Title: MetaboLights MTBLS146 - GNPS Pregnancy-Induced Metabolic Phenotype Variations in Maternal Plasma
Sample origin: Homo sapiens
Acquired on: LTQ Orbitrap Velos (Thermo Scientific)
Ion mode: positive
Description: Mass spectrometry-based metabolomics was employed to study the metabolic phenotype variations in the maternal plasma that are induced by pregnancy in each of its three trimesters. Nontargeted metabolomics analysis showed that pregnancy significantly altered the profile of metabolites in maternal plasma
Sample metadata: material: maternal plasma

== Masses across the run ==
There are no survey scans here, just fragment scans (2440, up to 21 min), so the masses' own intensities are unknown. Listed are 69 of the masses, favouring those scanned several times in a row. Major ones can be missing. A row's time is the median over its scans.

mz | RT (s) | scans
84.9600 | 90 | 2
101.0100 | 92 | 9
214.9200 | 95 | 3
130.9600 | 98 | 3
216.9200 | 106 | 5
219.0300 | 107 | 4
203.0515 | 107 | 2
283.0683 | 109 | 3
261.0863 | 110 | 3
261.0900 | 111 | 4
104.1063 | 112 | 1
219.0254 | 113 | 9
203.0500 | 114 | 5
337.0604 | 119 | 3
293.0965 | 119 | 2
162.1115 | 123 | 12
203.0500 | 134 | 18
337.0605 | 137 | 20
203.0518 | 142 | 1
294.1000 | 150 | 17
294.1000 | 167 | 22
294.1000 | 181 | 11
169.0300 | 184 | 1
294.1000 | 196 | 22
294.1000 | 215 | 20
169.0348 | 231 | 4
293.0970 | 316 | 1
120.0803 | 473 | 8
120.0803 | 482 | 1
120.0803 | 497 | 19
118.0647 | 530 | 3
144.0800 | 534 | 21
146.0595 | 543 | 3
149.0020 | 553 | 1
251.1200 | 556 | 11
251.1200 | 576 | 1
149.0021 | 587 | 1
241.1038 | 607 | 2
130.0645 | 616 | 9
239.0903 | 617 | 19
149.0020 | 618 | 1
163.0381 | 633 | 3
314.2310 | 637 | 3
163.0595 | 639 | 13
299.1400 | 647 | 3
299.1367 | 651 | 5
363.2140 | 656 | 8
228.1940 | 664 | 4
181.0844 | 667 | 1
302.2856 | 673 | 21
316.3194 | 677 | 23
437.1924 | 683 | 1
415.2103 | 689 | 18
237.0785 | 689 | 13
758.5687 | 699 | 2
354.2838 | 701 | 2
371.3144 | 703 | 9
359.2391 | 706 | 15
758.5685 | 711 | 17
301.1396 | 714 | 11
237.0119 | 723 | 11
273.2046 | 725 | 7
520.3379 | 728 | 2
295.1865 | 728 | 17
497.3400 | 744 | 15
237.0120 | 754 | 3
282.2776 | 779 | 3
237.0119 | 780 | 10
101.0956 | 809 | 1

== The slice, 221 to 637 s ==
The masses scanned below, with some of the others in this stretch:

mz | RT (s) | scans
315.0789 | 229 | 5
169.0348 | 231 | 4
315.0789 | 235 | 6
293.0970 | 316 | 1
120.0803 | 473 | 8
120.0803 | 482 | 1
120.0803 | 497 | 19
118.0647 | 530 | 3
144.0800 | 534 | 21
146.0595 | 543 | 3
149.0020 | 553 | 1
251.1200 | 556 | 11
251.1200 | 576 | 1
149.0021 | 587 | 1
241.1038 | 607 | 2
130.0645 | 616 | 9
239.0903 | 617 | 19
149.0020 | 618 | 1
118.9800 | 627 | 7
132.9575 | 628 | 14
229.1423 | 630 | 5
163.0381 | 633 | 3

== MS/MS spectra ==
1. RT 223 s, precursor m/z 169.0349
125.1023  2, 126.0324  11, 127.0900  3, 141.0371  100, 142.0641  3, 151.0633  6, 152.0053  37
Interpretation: Tentative composition C5H5N4O3+. A better scan would help confirm this.

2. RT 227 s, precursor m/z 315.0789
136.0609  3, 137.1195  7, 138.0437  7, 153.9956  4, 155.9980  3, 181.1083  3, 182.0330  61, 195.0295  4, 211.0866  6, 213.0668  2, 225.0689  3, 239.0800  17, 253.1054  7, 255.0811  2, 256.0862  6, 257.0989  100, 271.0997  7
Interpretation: Tentative composition C10H16N2NaO8+. A better scan would help confirm this. Much of the strong signal is not assigned to this ion.

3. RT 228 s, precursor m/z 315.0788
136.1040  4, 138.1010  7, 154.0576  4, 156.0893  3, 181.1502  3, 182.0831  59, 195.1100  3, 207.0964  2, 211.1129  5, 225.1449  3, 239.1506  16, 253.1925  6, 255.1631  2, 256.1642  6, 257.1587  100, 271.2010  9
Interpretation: Tentative composition C10H16N2NaO8+. A better scan would help confirm this. Much of the strong signal is not assigned to this ion.

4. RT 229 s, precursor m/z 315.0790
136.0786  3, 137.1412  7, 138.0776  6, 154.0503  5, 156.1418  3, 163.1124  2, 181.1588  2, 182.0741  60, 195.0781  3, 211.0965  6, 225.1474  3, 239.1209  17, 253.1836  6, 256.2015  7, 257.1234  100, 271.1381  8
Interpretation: Tentative composition C10H16N2NaO8+. A better scan would help confirm this. Much of the strong signal is not assigned to this ion.

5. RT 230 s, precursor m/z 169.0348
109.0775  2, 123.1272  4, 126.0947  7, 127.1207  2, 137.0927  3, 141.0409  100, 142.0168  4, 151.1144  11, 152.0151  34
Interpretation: Likely Uric acid, O=c1[nH]c(=O)c2[nH]c(O)nc2[nH]1 (C5H4N4O3, [M+H]+). A better scan would help confirm this.
Structure candidates for C5H4N4O3 [M+H]+, most likely first:
  Uric acid, O=c1[nH]c(=O)c2[nH]c(O)nc2[nH]1, p=0.74
  other, p=0.26
Peak assignments:
  141.0409: C4H5N4O2+ (CO lost)

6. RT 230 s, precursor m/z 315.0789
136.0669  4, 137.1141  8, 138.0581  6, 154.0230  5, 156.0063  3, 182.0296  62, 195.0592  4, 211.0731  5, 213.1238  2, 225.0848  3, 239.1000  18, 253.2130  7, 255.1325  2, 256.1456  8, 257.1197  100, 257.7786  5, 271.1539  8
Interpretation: Tentative composition C10H16N2NaO8+. A better scan would help confirm this. Much of the strong signal is not assigned to this ion.

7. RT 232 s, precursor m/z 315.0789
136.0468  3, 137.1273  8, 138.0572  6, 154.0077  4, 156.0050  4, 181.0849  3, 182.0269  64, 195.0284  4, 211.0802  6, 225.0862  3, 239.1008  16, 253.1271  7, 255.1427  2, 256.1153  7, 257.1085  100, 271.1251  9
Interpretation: Composition C10H16N2NaO8+; not identified further. A better scan would help confirm this. Much of the strong signal is not assigned to this ion.

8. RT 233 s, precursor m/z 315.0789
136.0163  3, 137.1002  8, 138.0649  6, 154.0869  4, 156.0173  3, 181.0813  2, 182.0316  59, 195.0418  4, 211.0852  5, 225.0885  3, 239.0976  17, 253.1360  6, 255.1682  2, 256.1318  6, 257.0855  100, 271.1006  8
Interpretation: Likely EDTA, O=C(O)CN(CCN(CC(=O)O)CC(=O)O)CC(=O)O (C10H16N2O8, [M+Na]+). A better scan would help confirm this.
Structure candidates for C10H16N2O8 [M+Na]+, most likely first:
  EDTA, O=C(O)CN(CCN(CC(=O)O)CC(=O)O)CC(=O)O, p=0.72
  other, p=0.28
Peak assignments:
  154.0869: C8H12NO2+ (C2H4NNaO6 lost)

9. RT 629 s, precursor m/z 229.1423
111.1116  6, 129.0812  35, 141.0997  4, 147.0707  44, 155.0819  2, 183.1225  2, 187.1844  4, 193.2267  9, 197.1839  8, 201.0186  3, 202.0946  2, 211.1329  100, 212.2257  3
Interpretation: Tentative composition C12H21O4+. A better scan would help confirm this.
Peak assignments:
  211.1329: C12H19O3+ (H2O lost)

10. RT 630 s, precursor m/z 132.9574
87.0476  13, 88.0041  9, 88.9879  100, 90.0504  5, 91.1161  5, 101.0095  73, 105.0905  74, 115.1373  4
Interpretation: Likely inorganic or metal-containing ion. A better scan would help confirm this.

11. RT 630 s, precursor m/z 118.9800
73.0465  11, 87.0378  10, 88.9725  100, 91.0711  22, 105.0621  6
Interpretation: Likely inorganic or metal-containing ion.

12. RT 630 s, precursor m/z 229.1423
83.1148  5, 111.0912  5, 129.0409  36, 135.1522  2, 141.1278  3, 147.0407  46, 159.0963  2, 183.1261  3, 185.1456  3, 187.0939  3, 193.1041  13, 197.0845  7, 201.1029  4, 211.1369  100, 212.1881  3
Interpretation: Tentative composition C12H21O4+. A better scan would help confirm this. Much of the strong signal is not assigned to this ion.

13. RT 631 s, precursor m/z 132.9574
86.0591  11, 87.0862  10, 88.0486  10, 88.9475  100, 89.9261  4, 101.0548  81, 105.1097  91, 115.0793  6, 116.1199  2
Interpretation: Likely inorganic or metal-containing ion. A better scan would help confirm this.

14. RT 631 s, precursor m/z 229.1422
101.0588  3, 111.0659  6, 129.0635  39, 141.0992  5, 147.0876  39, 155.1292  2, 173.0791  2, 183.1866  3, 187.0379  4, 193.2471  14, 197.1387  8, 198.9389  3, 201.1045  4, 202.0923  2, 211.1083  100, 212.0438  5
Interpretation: Tentative composition C12H21O4+. A better scan would help confirm this. Much of the strong signal is not assigned to this ion.

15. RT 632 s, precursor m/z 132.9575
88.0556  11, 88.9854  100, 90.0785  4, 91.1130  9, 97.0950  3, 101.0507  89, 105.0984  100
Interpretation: Likely inorganic or metal-containing ion. A better scan would help confirm this.

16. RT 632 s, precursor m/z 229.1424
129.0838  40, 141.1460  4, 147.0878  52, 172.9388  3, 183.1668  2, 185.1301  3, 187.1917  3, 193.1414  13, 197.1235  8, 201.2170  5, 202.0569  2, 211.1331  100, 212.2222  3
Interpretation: Tentative composition C12H21O4+. A better scan would help confirm this. Much of the strong signal is not assigned to this ion.

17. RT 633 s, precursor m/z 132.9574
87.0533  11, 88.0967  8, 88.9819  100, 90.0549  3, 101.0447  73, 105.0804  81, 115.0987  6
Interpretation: Likely inorganic or metal-containing ion. A better scan would help confirm this.

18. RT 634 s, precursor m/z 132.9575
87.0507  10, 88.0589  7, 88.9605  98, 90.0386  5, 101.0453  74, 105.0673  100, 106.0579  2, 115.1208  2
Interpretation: Likely inorganic or metal-containing ion. A better scan would help confirm this.

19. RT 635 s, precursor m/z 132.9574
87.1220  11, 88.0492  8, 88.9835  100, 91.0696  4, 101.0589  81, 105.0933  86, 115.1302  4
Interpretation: Likely inorganic or metal-containing ion. A better scan would help confirm this.

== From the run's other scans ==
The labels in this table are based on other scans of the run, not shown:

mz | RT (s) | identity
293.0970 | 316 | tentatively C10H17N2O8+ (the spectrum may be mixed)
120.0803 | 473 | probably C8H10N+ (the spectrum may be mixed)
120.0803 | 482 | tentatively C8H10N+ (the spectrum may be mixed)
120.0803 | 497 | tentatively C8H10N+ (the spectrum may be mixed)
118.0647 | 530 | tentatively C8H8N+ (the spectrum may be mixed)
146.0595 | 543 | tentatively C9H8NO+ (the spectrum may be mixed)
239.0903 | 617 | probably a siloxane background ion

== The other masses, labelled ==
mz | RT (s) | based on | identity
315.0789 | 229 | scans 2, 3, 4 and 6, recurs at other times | tentatively C10H16N2NaO8+ (the spectrum may be mixed) (perhaps background, or a peak's tail)
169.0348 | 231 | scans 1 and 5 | likely Uric acid, C5H4N4O3 [M+H]+
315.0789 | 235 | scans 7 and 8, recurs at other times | likely EDTA, C10H16N2O8 [M+Na]+, usually a lab contaminant (perhaps background, or a peak's tail)
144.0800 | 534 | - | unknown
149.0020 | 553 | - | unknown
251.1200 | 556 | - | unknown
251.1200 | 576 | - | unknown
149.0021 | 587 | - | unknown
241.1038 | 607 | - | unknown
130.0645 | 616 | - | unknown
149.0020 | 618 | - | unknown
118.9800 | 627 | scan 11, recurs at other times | probably an inorganic or metal-containing ion (perhaps background, or a peak's tail)
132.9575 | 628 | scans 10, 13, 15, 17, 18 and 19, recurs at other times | probably an inorganic or metal-containing ion (perhaps background, or a peak's tail)
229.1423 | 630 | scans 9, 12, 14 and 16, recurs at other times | tentatively C12H21O4+ (perhaps background, or a peak's tail)
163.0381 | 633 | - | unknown